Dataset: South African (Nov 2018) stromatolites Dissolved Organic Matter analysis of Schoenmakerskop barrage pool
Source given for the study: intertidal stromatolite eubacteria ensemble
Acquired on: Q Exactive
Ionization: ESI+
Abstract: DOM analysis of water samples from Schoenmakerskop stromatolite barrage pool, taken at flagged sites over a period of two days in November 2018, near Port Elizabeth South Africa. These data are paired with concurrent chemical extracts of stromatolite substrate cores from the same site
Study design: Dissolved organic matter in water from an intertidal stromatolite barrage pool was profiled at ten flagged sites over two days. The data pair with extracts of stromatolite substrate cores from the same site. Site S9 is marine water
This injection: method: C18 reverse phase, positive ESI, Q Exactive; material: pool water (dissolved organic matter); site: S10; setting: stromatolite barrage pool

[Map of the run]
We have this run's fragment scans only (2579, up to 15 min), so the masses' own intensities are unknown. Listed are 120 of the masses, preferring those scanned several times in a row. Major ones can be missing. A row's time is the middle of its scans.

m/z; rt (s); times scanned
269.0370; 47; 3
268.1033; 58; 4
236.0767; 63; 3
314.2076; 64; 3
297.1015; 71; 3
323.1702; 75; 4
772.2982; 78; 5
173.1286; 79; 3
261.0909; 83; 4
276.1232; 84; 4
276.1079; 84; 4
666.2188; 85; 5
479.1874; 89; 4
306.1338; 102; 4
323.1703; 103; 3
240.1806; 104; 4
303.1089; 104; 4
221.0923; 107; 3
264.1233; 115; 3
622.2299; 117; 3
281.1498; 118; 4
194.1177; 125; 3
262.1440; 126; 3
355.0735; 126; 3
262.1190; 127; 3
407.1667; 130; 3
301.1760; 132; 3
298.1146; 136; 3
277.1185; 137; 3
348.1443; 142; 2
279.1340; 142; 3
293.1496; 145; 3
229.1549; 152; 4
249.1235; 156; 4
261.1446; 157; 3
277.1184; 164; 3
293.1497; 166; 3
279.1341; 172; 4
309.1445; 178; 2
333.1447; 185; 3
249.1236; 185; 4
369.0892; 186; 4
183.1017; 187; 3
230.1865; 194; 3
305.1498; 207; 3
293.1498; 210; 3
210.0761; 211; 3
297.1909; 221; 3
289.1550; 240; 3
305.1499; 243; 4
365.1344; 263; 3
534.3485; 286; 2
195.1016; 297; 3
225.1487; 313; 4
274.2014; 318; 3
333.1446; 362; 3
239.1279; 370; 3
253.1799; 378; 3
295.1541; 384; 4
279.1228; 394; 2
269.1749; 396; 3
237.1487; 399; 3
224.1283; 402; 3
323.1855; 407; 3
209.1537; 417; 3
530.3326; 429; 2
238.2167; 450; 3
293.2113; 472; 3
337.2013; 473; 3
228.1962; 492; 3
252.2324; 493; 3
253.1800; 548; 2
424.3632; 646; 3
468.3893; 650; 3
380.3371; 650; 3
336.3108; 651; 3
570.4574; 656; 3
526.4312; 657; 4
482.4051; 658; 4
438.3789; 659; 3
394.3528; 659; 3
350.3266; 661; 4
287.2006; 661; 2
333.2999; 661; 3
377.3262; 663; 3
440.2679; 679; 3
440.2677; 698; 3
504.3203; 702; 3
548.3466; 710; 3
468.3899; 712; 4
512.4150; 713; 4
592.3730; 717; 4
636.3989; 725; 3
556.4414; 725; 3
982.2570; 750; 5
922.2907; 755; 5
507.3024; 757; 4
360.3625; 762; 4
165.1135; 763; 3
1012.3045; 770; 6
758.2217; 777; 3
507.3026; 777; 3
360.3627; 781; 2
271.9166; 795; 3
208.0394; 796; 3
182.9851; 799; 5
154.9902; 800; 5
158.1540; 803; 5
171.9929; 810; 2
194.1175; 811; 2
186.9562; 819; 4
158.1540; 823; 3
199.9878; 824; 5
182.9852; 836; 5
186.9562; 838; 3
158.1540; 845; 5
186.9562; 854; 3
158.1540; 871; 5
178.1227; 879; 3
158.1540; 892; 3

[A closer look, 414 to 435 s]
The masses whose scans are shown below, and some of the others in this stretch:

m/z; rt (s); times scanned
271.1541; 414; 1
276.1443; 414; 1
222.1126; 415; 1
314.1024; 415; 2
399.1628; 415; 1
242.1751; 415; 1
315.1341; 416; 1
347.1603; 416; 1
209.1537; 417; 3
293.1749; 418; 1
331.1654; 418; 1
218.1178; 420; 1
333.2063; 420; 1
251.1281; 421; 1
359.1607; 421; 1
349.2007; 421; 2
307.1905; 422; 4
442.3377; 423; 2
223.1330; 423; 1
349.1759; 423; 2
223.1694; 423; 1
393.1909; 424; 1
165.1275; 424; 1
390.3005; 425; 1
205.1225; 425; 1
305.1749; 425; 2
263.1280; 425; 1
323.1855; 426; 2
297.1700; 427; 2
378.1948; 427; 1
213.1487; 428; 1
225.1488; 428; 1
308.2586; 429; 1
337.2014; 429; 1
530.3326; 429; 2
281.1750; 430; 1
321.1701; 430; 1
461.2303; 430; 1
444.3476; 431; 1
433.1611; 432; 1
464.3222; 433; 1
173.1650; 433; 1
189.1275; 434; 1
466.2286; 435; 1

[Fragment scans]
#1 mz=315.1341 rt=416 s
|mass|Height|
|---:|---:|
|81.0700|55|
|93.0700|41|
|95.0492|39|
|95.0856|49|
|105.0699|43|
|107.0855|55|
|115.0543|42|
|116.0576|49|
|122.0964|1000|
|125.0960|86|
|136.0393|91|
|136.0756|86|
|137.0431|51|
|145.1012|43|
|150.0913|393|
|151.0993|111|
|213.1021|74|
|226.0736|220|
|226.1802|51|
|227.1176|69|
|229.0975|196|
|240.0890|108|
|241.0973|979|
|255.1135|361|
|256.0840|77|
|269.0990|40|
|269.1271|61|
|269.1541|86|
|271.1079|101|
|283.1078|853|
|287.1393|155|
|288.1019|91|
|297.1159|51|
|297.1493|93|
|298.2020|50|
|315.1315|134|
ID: Tentative composition C17H19N2O4+. This scan alone may not settle the call. Confidence 0.78.
Peak assignments: m/z 81.0700 C6H9+ | m/z 93.0700 C7H9+ | m/z 95.0856 C7H11+ | m/z 105.0699 C8H9+ | m/z 107.0855 C8H11+ | m/z 115.0543 C9H7+ | m/z 122.0964 C8H12N+ loss of C9H7NO4 | m/z 125.0960 C8H13O+ loss of C9H6N2O3 | m/z 136.0393 C7H6NO2+ loss of C10H13NO2 | m/z 136.0756 C8H10NO+ loss of C9H9NO3 | m/z 145.1012 C11H13+ loss of C6H6N2O4 | m/z 150.0913 C9H12NO+ loss of C8H7NO3 | m/z 151.0993 C9H13NO+• | m/z 213.1021 C13H13N2O+ loss of C4H6O3 | m/z 226.0736 C13H10N2O2+• | m/z 227.1176 C14H15N2O+ loss of C3H4O3 | m/z 229.0975 C13H13N2O2+ loss of C4H6O2 | m/z 240.0890 C14H12N2O2+• | m/z 241.0973 C14H13N2O2+ loss of C3H6O2 | m/z 255.1135 C15H15N2O2+ loss of C2H4O2 | m/z 271.1079 C15H15N2O3+ loss of C2H4O | m/z 283.1078 C16H15N2O3+ loss of CH4O | m/z 287.1393 C16H19N2O3+ loss of CO | m/z 315.1315 precursor

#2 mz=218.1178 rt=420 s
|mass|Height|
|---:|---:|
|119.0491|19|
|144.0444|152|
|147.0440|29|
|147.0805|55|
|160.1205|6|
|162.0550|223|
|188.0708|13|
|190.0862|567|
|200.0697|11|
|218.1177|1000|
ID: C13H16NO2+; most likely C13H15NO2 as [M+H]+. No structure assigned. Confidence 0.89.
Chance of each structure for C13H15NO2 [M+H]+: 22% 2,4-diethoxyquinoline, CCOc1cc(OCC)c2ccccc2n1 | 78% not listed
Peak assignments: m/z 144.0444 C9H6NO+ loss of C4H10O | m/z 147.0440 C9H7O2+ loss of C4H9N | m/z 147.0805 C10H11O+ loss of C3H5NO | m/z 162.0550 C9H8NO2+ loss of C4H8 | m/z 190.0862 C11H12NO2+ loss of C2H4 | m/z 218.1177 precursor

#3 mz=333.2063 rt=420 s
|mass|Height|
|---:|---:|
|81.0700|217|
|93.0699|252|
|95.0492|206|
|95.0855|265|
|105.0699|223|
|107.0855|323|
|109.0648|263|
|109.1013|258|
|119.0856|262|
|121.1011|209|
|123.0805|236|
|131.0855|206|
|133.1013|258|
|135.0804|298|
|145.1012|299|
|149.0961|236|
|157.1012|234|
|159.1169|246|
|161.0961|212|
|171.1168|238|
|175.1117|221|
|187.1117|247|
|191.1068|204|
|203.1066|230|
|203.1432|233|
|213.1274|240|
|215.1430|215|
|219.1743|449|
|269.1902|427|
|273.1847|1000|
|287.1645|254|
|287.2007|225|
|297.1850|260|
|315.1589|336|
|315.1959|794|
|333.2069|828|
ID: Composition C20H29O4+; not identified further. Confidence 1.00.
Peak assignments: m/z 81.0700 C6H9+ | m/z 93.0699 C7H9+ | m/z 95.0492 C6H7O+ | m/z 95.0855 C7H11+ | m/z 105.0699 C8H9+ | m/z 107.0855 C8H11+ | m/z 109.0648 C7H9O+ | m/z 109.1013 C8H13+ | m/z 119.0856 C9H11+ | m/z 123.0805 C8H11O+ | m/z 131.0855 C10H11+ | m/z 133.1013 C10H13+ | m/z 135.0804 C9H11O+ loss of C11H18O3 | m/z 145.1012 C11H13+ loss of C9H16O4 | m/z 149.0961 C10H13O+ loss of C10H16O3 | m/z 157.1012 C12H13+ loss of C8H16O4 | m/z 159.1169 C12H15+ loss of C8H14O4 | m/z 161.0961 C11H13O+ loss of C9H16O3 | m/z 171.1168 C13H15+ loss of C7H14O4 | m/z 175.1117 C12H15O+ loss of C8H14O3 | m/z 187.1117 C13H15O+ loss of C7H14O3 | m/z 191.1068 C12H15O2+ loss of C8H14O2 | m/z 203.1066 C13H15O2+ loss of C7H14O2 | m/z 203.1432 C14H19O+ loss of C6H10O3 | m/z 213.1274 C15H17O+ loss of C5H12O3 | m/z 215.1430 C15H19O+ loss of C5H10O3 | m/z 219.1743 C15H23O+ loss of C5H6O3 | m/z 269.1902 C19H25O+ loss of CH2O2 + H2O | m/z 273.1847 C18H25O2+ loss of C2H4O2 | m/z 287.1645 C18H23O3+ loss of C2H6O | m/z 287.2007 C19H27O2+ loss of CH2O2 | m/z 297.1850 C20H25O2+ loss of 2 H2O | m/z 315.1959 C20H27O3+ loss of H2O | m/z 333.2069 precursor

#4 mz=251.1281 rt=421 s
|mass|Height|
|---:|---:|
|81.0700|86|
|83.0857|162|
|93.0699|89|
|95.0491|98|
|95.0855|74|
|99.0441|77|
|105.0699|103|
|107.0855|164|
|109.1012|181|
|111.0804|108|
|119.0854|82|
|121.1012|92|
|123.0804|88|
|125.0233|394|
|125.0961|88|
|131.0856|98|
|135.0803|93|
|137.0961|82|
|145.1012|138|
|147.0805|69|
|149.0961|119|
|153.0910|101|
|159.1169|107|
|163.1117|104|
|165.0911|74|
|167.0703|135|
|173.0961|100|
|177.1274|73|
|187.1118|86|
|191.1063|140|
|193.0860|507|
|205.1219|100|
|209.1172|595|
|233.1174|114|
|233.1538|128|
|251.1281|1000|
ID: Composition C14H19O4+; not identified further. Confidence 1.00.
Peak assignments: m/z 81.0700 C6H9+ loss of C8H10O4 | m/z 83.0857 C6H11+ loss of C8H8O4 | m/z 93.0699 C7H9+ loss of C7H10O4 | m/z 95.0491 C6H7O+ loss of C8H12O3 | m/z 95.0855 C7H11+ loss of C7H8O4 | m/z 99.0441 C5H7O2+ loss of C9H12O2 | m/z 105.0699 C8H9+ loss of C6H10O4 | m/z 107.0855 C8H11+ loss of C6H8O4 | m/z 109.1012 C8H13+ loss of C6H6O4 | m/z 111.0804 C7H11O+ loss of C7H8O3 | m/z 119.0854 C9H11+ loss of C5H8O4 | m/z 123.0804 C8H11O+ loss of C6H8O3 | m/z 125.0233 C6H5O3+ loss of C8H14O | m/z 125.0961 C8H13O+ loss of C6H6O3 | m/z 131.0856 C10H11+ loss of C4H8O4 | m/z 135.0803 C9H11O+ loss of C5H8O3 | m/z 137.0961 C9H13O+ loss of C5H6O3 | m/z 145.1012 C11H13+ loss of C3H6O4 | m/z 147.0805 C10H11O+ loss of C4H8O3 | m/z 149.0961 C10H13O+ loss of C4H6O3 | m/z 153.0910 C9H13O2+ loss of C5H6O2 | m/z 159.1169 C12H15+ loss of C2H4O4 | m/z 163.1117 C11H15O+ loss of C3H4O3 | m/z 165.0911 C10H13O2+ loss of C4H6O2 | m/z 167.0703 C9H11O3+ loss of C5H8O | m/z 173.0961 C12H13O+ loss of C2H6O3 | m/z 177.1274 C12H17O+ loss of C2H2O3 | m/z 187.1118 C13H15O+ loss of CH2O2 + H2O | m/z 191.1063 C12H15O2+ loss of C2H4O2 | m/z 193.0860 C11H13O3+ loss of C3H6O | m/z 205.1219 C13H17O2+ loss of CH2O2 | m/z 209.1172 C12H17O3+ loss of C2H2O | m/z 233.1174 C14H17O3+ loss of H2O | m/z 251.1281 precursor

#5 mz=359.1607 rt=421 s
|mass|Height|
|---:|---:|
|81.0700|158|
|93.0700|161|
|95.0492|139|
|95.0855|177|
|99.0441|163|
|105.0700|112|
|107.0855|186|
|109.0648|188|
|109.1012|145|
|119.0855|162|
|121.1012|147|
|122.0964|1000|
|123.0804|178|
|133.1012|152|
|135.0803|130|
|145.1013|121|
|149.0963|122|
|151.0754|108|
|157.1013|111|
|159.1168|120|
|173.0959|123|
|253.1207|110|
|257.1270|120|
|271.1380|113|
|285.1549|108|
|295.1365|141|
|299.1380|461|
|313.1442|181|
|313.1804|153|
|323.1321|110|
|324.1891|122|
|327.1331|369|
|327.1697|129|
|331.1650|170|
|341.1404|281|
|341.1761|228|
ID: Tentative composition C19H23N2O5+. Confidence 0.65.
Peak assignments: m/z 81.0700 C6H9+ | m/z 93.0700 C7H9+ | m/z 95.0492 C6H7O+ | m/z 95.0855 C7H11+ | m/z 99.0441 C5H7O2+ | m/z 105.0700 C8H9+ | m/z 107.0855 C8H11+ | m/z 109.0648 C7H9O+ | m/z 109.1012 C8H13+ | m/z 119.0855 C9H11+ | m/z 122.0964 C8H12N+ | m/z 123.0804 C8H11O+ | m/z 133.1012 C10H13+ | m/z 135.0803 C9H11O+ | m/z 145.1013 C11H13+ | m/z 149.0963 C10H13O+ | m/z 151.0754 C9H11O2+ | m/z 157.1013 C12H13+ | m/z 159.1168 C12H15+ | m/z 173.0959 C12H13O+ loss of C7H10N2O4 | m/z 299.1380 C17H19N2O3+ loss of C2H4O2 | m/z 327.1331 C18H19N2O4+ loss of CH4O | m/z 331.1650 C18H23N2O4+ loss of CO

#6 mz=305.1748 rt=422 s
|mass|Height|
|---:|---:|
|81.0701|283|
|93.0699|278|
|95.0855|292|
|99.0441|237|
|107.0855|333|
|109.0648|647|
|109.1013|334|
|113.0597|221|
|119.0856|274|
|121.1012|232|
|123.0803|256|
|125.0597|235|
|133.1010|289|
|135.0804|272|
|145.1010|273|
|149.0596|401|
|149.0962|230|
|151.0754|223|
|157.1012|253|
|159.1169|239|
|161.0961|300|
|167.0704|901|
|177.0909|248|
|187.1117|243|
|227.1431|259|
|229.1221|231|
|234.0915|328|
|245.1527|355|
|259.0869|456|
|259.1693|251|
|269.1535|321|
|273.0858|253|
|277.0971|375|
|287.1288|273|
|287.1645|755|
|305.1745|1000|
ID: Composition C18H25O4+; not identified further. Confidence 0.99.
Peak assignments: m/z 81.0701 C6H9+ | m/z 93.0699 C7H9+ | m/z 95.0855 C7H11+ | m/z 99.0441 C5H7O2+ | m/z 107.0855 C8H11+ loss of C10H14O4 | m/z 109.0648 C7H9O+ loss of C11H16O3 | m/z 109.1013 C8H13+ loss of C10H12O4 | m/z 113.0597 C6H9O2+ loss of C12H16O2 | m/z 119.0856 C9H11+ loss of C9H14O4 | m/z 123.0803 C8H11O+ loss of C10H14O3 | m/z 125.0597 C7H9O2+ loss of C11H16O2 | m/z 133.1010 C10H13+ loss of C8H12O4 | m/z 135.0804 C9H11O+ loss of C9H14O3 | m/z 145.1010 C11H13+ loss of C7H12O4 | m/z 149.0596 C9H9O2+ loss of C9H16O2 | m/z 149.0962 C10H13O+ loss of C8H12O3 | m/z 151.0754 C9H11O2+ loss of C9H14O2 | m/z 157.1012 C12H13+ loss of C6H12O4 | m/z 159.1169 C12H15+ loss of C6H10O4 | m/z 161.0961 C11H13O+ loss of C7H12O3 | m/z 167.0704 C9H11O3+ loss of C9H14O | m/z 177.0909 C11H13O2+ loss of C7H12O2 | m/z 187.1117 C13H15O+ loss of C5H10O3 | m/z 227.1431 C16H19O+ loss of C2H6O3 | m/z 229.1221 C15H17O2+ loss of C3H8O2 | m/z 245.1527 C16H21O2+ loss of C2H4O2 | m/z 259.1693 C17H23O2+ loss of CH2O2 | m/z 269.1535 C18H21O2+ loss of 2 H2O | m/z 287.1645 C18H23O3+ loss of H2O | m/z 305.1745 precursor

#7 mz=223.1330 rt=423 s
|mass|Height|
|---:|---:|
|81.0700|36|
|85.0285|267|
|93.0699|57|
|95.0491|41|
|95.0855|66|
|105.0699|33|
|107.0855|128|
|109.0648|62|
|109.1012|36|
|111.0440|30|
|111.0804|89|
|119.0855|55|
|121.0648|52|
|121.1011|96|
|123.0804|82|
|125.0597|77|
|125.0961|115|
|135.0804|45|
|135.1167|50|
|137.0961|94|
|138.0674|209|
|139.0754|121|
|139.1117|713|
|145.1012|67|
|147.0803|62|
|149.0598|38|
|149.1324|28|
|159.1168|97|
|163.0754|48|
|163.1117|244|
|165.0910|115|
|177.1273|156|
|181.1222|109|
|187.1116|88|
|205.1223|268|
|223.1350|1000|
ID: Composition C13H19O3+; not identified further. Confidence 1.00.
Peak assignments: m/z 81.0700 C6H9+ loss of C7H10O3 | m/z 85.0285 C4H5O2+ loss of C9H14O | m/z 93.0699 C7H9+ loss of C6H10O3 | m/z 95.0491 C6H7O+ loss of C7H12O2 | m/z 95.0855 C7H11+ loss of C6H8O3 | m/z 105.0699 C8H9+ loss of C5H10O3 | m/z 107.0855 C8H11+ loss of C5H8O3 | m/z 109.0648 C7H9O+ loss of C6H10O2 | m/z 109.1012 C8H13+ loss of C5H6O3 | m/z 111.0440 C6H7O2+ loss of C7H12O | m/z 111.0804 C7H11O+ loss of C6H8O2 | m/z 119.0855 C9H11+ loss of C4H8O3 | m/z 121.0648 C8H9O+ loss of C5H10O2 | m/z 123.0804 C8H11O+ loss of C5H8O2 | m/z 125.0597 C7H9O2+ loss of C6H10O | m/z 125.0961 C8H13O+ loss of C5H6O2 | m/z 135.0804 C9H11O+ loss of C4H8O2 | m/z 135.1167 C10H15+ loss of C3H4O3 | m/z 137.0961 C9H13O+ loss of C4H6O2 | m/z 138.0674 C8H10O2+• | m/z 139.0754 C8H11O2+ loss of C5H8O | m/z 139.1117 C9H15O+ loss of C4H4O2 | m/z 145.1012 C11H13+ loss of C2H6O3 | m/z 147.0803 C10H11O+ loss of C3H8O2 | m/z 149.0598 C9H9O2+ loss of C4H10O | m/z 159.1168 C12H15+ loss of CH2O2 + H2O | m/z 163.0754 C10H11O2+ loss of C3H8O | m/z 163.1117 C11H15O+ loss of C2H4O2 | m/z 165.0910 C10H13O2+ loss of C3H6O | m/z 177.1273 C12H17O+ loss of CH2O2 | m/z 181.1222 C11H17O2+ loss of C2H2O | m/z 187.1116 C13H15O+ loss of 2 H2O | m/z 205.1223 C13H17O2+ loss of H2O | m/z 223.1350 precursor

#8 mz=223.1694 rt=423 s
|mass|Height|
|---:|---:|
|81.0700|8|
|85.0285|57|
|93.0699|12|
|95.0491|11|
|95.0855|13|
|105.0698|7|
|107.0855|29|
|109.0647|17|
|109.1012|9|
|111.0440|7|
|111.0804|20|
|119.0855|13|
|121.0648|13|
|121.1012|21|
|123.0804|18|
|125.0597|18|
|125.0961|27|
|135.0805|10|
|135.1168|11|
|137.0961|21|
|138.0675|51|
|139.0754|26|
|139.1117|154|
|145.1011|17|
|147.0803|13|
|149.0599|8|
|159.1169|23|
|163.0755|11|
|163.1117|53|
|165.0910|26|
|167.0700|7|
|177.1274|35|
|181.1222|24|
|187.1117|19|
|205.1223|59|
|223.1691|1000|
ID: C14H23O2+; most likely C14H22O2 as [M+H]+. No structure assigned. Confidence 0.98.
Peak assignments: m/z 81.0700 C6H9+ loss of C8H14O2 | m/z 85.0285 C4H5O2+ loss of C10H18 | m/z 93.0699 C7H9+ loss of C7H14O2 | m/z 95.0491 C6H7O+ loss of C8H16O | m/z 95.0855 C7H11+ loss of C7H12O2 | m/z 105.0698 C8H9+ loss of C6H14O2 | m/z 107.0855 C8H11+ loss of C6H12O2 | m/z 109.0647 C7H9O+ loss of C7H14O | m/z 109.1012 C8H13+ loss of C6H10O2 | m/z 111.0440 C6H7O2+ loss of C8H16 | m/z 111.0804 C7H11O+ loss of C7H12O | m/z 119.0855 C9H11+ loss of C5H12O2 | m/z 121.0648 C8H9O+ loss of C6H14O | m/z 123.0804 C8H11O+ loss of C6H12O | m/z 125.0597 C7H9O2+ loss of C7H14 | m/z 125.0961 C8H13O+ loss of C6H10O | m/z 135.0805 C9H11O+ loss of C5H12O | m/z 135.1168 C10H15+ loss of C4H8O2 | m/z 137.0961 C9H13O+ loss of C5H10O | m/z 138.0675 C8H10O2+• | m/z 139.0754 C8H11O2+ loss of C6H12 | m/z 139.1117 C9H15O+ loss of C5H8O | m/z 145.1011 C11H13+ | m/z 159.1169 C12H15+ | m/z 163.1117 C11H15O+ loss of C3H8O | m/z 165.0910 C10H13O2+ loss of C4H10 | m/z 177.1274 C12H17O+ loss of C2H6O | m/z 181.1222 C11H17O2+ loss of C3H6 | m/z 223.1691 precursor

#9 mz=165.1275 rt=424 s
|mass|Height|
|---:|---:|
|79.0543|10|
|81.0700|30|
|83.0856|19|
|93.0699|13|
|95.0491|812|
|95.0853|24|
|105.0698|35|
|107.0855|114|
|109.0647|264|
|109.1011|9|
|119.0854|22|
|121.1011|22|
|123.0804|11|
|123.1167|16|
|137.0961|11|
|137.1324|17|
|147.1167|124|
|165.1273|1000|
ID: Composition C11H17O+; not identified further. Confidence 1.00.
Peak assignments: m/z 95.0491 C6H7O+ loss of C5H10 | m/z 105.0698 C8H9+ loss of C3H8O | m/z 107.0855 C8H11+ loss of C3H6O | m/z 109.0647 C7H9O+ loss of C4H8 | m/z 147.1167 C11H15+ loss of H2O | m/z 165.1273 precursor

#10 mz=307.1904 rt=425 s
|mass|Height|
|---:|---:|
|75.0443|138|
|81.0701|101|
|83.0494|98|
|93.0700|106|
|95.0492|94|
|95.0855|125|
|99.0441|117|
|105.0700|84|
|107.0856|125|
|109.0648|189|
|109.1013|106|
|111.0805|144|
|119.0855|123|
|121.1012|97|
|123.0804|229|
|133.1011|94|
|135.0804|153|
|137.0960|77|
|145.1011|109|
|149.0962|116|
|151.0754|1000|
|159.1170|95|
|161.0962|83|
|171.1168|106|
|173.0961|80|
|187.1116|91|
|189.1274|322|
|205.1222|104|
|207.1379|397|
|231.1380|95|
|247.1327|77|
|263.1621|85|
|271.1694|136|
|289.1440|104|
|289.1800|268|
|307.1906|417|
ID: Composition C18H27O4+; not identified further. Confidence 1.00.
Peak assignments: m/z 75.0443 C3H7O2+ | m/z 81.0701 C6H9+ | m/z 83.0494 C5H7O+ | m/z 93.0700 C7H9+ | m/z 95.0492 C6H7O+ | m/z 95.0855 C7H11+ | m/z 99.0441 C5H7O2+ | m/z 105.0700 C8H9+ | m/z 107.0856 C8H11+ | m/z 109.0648 C7H9O+ loss of C11H18O3 | m/z 109.1013 C8H13+ loss of C10H14O4 | m/z 111.0805 C7H11O+ loss of C11H16O3 | m/z 119.0855 C9H11+ loss of C9H16O4 | m/z 123.0804 C8H11O+ loss of C10H16O3 | m/z 133.1011 C10H13+ loss of C8H14O4 | m/z 135.0804 C9H11O+ loss of C9H16O3 | m/z 137.0960 C9H13O+ loss of C9H14O3 | m/z 145.1011 C11H13+ loss of C7H14O4 | m/z 149.0962 C10H13O+ loss of C8H14O3 | m/z 151.0754 C9H11O2+ loss of C9H16O2 | m/z 159.1170 C12H15+ loss of C6H12O4 | m/z 161.0962 C11H13O+ loss of C7H14O3 | m/z 171.1168 C13H15+ loss of C5H12O4 | m/z 173.0961 C12H13O+ loss of C6H14O3 | m/z 187.1116 C13H15O+ loss of C5H12O3 | m/z 189.1274 C13H17O+ loss of C5H10O3 | m/z 205.1222 C13H17O2+ loss of C5H10O2 | m/z 207.1379 C13H19O2+ loss of C5H8O2 | m/z 231.1380 C15H19O2+ loss of C3H8O2 | m/z 247.1327 C15H19O3+ loss of C3H8O | m/z 271.1694 C18H23O2+ loss of 2 H2O | m/z 289.1800 C18H25O3+ loss of H2O | m/z 307.1906 precursor

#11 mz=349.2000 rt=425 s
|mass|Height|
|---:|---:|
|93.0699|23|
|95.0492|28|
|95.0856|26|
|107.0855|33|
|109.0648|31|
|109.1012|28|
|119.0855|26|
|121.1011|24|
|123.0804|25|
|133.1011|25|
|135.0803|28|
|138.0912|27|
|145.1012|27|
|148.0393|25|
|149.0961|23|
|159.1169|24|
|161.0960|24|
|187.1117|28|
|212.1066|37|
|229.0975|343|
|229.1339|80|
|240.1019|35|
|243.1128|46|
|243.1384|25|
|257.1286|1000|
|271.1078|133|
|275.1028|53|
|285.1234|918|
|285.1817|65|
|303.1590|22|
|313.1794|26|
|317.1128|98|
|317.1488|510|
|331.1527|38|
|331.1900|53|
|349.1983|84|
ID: Tentative composition C20H29O5+. This scan alone may not settle the call. Much of the strong signal is not assigned to this ion.

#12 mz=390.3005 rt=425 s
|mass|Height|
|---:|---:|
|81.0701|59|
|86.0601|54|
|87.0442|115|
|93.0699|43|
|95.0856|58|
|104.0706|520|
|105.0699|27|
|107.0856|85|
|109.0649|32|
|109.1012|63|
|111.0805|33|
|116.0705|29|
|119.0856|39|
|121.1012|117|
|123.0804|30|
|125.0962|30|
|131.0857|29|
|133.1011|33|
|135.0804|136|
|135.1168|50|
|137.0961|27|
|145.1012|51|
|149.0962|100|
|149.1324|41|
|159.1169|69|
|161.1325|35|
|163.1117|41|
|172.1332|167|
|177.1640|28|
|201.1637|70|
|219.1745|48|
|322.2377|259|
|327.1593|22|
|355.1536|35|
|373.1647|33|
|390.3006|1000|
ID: C24H40NO3+; most likely C24H39NO3 as [M+H]+. No structure assigned. Confidence 0.75.
Peak assignments: m/z 81.0701 C6H9+ | m/z 86.0601 C4H8NO+ | m/z 87.0442 C4H7O2+ | m/z 93.0699 C7H9+ | m/z 95.0856 C7H11+ | m/z 104.0706 C4H10NO2+ | m/z 105.0699 C8H9+ | m/z 107.0856 C8H11+ | m/z 109.0649 C7H9O+ | m/z 109.1012 C8H13+ | m/z 111.0805 C7H11O+ | m/z 116.0705 C5H10NO2+ | m/z 119.0856 C9H11+ | m/z 123.0804 C8H11O+ | m/z 125.0962 C8H13O+ | m/z 131.0857 C10H11+ | m/z 133.1011 C10H13+ | m/z 135.0804 C9H11O+ | m/z 135.1168 C10H15+ | m/z 137.0961 C9H13O+ | m/z 145.1012 C11H13+ | m/z 149.0962 C10H13O+ | m/z 149.1324 C11H17+ | m/z 159.1169 C12H15+ | m/z 161.1325 C12H17+ | m/z 163.1117 C11H15O+ | m/z 172.1332 C9H18NO2+ | m/z 177.1640 C13H21+ | m/z 201.1637 C15H21+ loss of C9H19NO3 | m/z 219.1745 C15H23O+ loss of C9H17NO2 | m/z 322.2377 C19H32NO3+ loss of C5H8 | m/z 390.3006 precursor

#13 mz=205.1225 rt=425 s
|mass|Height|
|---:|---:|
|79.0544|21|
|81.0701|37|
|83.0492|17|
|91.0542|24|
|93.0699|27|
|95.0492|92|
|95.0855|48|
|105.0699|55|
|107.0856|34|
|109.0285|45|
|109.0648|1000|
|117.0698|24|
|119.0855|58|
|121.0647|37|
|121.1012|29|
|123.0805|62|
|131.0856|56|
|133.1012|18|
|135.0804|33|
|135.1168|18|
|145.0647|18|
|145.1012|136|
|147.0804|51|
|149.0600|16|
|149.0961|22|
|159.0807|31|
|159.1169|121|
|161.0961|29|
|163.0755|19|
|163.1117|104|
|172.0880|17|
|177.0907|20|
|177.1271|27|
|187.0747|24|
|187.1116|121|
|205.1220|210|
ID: Composition C13H17O2+; not identified further. Confidence 1.00.
Peak assignments: m/z 95.0492 C6H7O+ loss of C7H10O | m/z 95.0855 C7H11+ loss of C6H6O2 | m/z 105.0699 C8H9+ loss of C5H8O2 | m/z 109.0285 C6H5O2+ loss of C7H12 | m/z 109.0648 C7H9O+ loss of C6H8O | m/z 119.0855 C9H11+ loss of C4H6O2 | m/z 123.0805 C8H11O+ loss of C5H6O | m/z 131.0856 C10H11+ loss of C3H6O2 | m/z 145.1012 C11H13+ loss of C2H4O2 | m/z 147.0804 C10H11O+ loss of C3H6O | m/z 159.1169 C12H15+ loss of CH2O2 | m/z 163.1117 C11H15O+ loss of C2H2O | m/z 187.1116 C13H15O+ loss of H2O | m/z 205.1220 precursor

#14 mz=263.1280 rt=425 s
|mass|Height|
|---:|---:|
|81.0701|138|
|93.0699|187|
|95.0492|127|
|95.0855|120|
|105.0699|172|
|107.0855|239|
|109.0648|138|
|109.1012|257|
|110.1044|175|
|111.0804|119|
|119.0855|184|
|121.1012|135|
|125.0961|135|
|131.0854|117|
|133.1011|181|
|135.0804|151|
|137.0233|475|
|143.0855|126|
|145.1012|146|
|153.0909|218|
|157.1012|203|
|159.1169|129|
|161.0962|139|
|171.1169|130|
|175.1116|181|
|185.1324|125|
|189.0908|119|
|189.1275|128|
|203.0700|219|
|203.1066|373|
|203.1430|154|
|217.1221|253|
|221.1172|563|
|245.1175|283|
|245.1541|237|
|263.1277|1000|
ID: Composition C15H19O4+; not identified further. This scan alone may not settle the call. Confidence 0.98.
Peak assignments: m/z 81.0701 C6H9+ loss of C9H10O4 | m/z 93.0699 C7H9+ loss of C8H10O4 | m/z 95.0492 C6H7O+ loss of C9H12O3 | m/z 95.0855 C7H11+ loss of C8H8O4 | m/z 105.0699 C8H9+ loss of C7H10O4 | m/z 107.0855 C8H11+ loss of C7H8O4 | m/z 109.0648 C7H9O+ loss of C8H10O3 | m/z 109.1012 C8H13+ loss of C7H6O4 | m/z 111.0804 C7H11O+ loss of C8H8O3 | m/z 119.0855 C9H11+ loss of C6H8O4 | m/z 125.0961 C8H13O+ loss of C7H6O3 | m/z 131.0854 C10H11+ loss of C5H8O4 | m/z 133.1011 C10H13+ loss of C5H6O4 | m/z 135.0804 C9H11O+ loss of C6H8O3 | m/z 137.0233 C7H5O3+ loss of C8H14O | m/z 143.0855 C11H11+ loss of C4H8O4 | m/z 145.1012 C11H13+ loss of C4H6O4 | m/z 153.0909 C9H13O2+ loss of C6H6O2 | m/z 157.1012 C12H13+ loss of C3H6O4 | m/z 159.1169 C12H15+ loss of C3H4O4 | m/z 161.0962 C11H13O+ loss of C4H6O3 | m/z 171.1169 C13H15+ loss of C2H4O4 | m/z 175.1116 C12H15O+ loss of C3H4O3 | m/z 185.1324 C14H17+ loss of CH2O4 | m/z 189.0908 C12H13O2+ loss of C3H6O2 | m/z 189.1275 C13H17O+ loss of C2H2O3 | m/z 203.0700 C12H11O3+ loss of C3H8O | m/z 203.1066 C13H15O2+ loss of C2H4O2 | m/z 217.1221 C14H17O2+ loss of CH2O2 | m/z 221.1172 C13H17O3+ loss of C2H2O | m/z 245.1175 C15H17O3+ loss of H2O | m/z 263.1277 precursor

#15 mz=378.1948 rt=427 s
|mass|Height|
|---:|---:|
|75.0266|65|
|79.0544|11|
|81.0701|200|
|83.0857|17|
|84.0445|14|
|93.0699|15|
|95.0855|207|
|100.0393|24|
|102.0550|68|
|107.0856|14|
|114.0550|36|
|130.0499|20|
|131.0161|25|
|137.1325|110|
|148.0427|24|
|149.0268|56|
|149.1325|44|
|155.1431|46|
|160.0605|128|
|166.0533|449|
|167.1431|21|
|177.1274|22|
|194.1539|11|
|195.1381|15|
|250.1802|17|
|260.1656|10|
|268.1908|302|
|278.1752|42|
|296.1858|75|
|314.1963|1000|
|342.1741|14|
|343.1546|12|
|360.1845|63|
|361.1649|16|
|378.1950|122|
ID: C17H32NO6S+; most likely C17H31NO6S as [M+H]+. No structure assigned. Confidence 0.92.
Peak assignments: m/z 75.0266 C3H7S+ | m/z 81.0701 C6H9+ | m/z 95.0855 C7H11+ | m/z 102.0550 C4H8NO2+ | m/z 137.1325 C10H17+ | m/z 149.0268 C5H9O3S+ | m/z 149.1325 C11H17+ | m/z 155.1431 C10H19O+ | m/z 160.0605 C6H10NO4+ | m/z 166.0533 C5H12NO3S+ | m/z 268.1908 C15H26NO3+ loss of C2H6O3S | m/z 278.1752 C16H24NO3+ | m/z 296.1858 C16H26NO4+ | m/z 314.1963 C16H28NO5+ loss of CH4OS | m/z 360.1845 C17H30NO5S+ loss of H2O | m/z 378.1950 precursor

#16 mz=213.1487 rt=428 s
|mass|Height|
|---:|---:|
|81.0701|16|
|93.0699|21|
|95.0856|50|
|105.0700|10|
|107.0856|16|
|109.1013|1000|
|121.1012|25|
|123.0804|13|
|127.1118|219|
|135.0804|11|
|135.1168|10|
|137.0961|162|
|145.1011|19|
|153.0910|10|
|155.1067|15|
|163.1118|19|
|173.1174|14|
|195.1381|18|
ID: Composition C12H21O3+; not identified further. Confidence 1.00.
Peak assignments: m/z 95.0856 C7H11+ loss of C5H10O3 | m/z 109.1013 C8H13+ loss of C4H8O3 | m/z 127.1118 C8H15O+ loss of C4H6O2 | m/z 137.0961 C9H13O+ loss of C3H8O2

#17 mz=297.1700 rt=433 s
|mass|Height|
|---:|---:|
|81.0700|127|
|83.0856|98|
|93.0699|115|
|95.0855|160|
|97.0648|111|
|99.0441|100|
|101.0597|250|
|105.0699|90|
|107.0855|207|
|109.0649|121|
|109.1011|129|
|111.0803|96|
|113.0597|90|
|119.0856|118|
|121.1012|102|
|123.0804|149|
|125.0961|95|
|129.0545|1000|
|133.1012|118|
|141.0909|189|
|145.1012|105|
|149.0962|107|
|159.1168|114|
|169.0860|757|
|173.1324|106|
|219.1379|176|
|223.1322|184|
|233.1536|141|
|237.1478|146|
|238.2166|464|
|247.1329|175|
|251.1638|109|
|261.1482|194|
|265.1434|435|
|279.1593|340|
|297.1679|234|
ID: Composition C16H25O5+; not identified further. Confidence 0.99.
Peak assignments: m/z 81.0700 C6H9+ | m/z 83.0856 C6H11+ | m/z 93.0699 C7H9+ | m/z 95.0855 C7H11+ | m/z 97.0648 C6H9O+ | m/z 99.0441 C5H7O2+ loss of C11H18O3 | m/z 101.0597 C5H9O2+ loss of C11H16O3 | m/z 105.0699 C8H9+ loss of C8H16O5 | m/z 107.0855 C8H11+ loss of C8H14O5 | m/z 109.0649 C7H9O+ loss of C9H16O4 | m/z 109.1011 C8H13+ loss of C8H12O5 | m/z 111.0803 C7H11O+ loss of C9H14O4 | m/z 113.0597 C6H9O2+ loss of C10H16O3 | m/z 119.0856 C9H11+ loss of C7H14O5 | m/z 123.0804 C8H11O+ loss of C8H14O4 | m/z 125.0961 C8H13O+ loss of C8H12O4 | m/z 129.0545 C6H9O3+ loss of C10H16O2 | m/z 133.1012 C10H13+ loss of C6H12O5 | m/z 141.0909 C8H13O2+ loss of C8H12O3 | m/z 145.1012 C11H13+ loss of C5H12O5 | m/z 149.0962 C10H13O+ loss of C6H12O4 | m/z 159.1168 C12H15+ loss of C4H10O5 | m/z 169.0860 C9H13O3+ loss of C7H12O2 | m/z 173.1324 C13H17+ loss of C3H8O5 | m/z 219.1379 C14H19O2+ loss of C2H6O3 | m/z 223.1322 C13H19O3+ loss of C3H6O2 | m/z 233.1536 C15H21O2+ loss of CH2O2 + H2O | m/z 237.1478 C14H21O3+ loss of C2H4O2 | m/z 247.1329 C15H19O3+ | m/z 251.1638 C15H23O3+ loss of CH2O2 | m/z 261.1482 C16H21O3+ loss of 2 H2O | m/z 265.1434 C15H21O4+ loss of CH4O | m/z 279.1593 C16H23O4+ loss of H2O | m/z 297.1679 precursor

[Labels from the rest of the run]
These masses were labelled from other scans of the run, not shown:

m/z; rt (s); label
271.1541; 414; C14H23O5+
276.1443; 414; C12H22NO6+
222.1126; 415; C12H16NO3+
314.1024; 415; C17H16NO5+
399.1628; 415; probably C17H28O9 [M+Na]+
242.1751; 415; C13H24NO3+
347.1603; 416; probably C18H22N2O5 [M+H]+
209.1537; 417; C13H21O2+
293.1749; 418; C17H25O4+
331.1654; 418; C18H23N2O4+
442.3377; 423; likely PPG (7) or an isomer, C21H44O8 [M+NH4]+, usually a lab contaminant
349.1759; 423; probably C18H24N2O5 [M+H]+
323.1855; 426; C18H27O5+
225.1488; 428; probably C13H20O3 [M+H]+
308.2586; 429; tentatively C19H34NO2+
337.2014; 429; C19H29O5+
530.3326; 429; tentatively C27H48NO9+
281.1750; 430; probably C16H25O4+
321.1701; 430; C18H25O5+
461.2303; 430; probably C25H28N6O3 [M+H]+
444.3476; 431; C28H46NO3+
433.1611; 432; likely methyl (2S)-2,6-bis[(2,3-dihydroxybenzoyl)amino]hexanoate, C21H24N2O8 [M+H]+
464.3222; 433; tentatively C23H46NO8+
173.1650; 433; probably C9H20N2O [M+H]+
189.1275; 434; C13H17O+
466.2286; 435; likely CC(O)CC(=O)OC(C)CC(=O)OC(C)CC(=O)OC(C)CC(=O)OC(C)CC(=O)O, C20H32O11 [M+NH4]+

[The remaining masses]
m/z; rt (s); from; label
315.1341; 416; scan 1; tentatively C17H19N2O4+
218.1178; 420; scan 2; probably C13H15NO2 [M+H]+
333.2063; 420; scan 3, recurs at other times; C20H29O4+ (perhaps background, or a peak's tail)
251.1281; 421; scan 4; C14H19O4+
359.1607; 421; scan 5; tentatively C19H23N2O5+
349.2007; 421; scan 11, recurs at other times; tentatively C20H29O5+ (the spectrum may be mixed) (perhaps background, or a peak's tail)
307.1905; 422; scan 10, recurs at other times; C18H27O4+ (perhaps background, or a peak's tail)
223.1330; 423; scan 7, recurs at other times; C13H19O3+ (perhaps background, or a peak's tail)
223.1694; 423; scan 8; probably C14H22O2 [M+H]+
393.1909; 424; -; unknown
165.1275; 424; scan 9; C11H17O+
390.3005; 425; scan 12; probably C24H39NO3 [M+H]+
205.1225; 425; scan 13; C13H17O2+
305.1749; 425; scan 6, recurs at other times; C18H25O4+ (perhaps background, or a peak's tail)
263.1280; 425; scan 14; probably C15H19O4+
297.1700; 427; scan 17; C16H25O5+
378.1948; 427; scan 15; probably C17H31NO6S [M+H]+
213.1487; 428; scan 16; C12H21O3+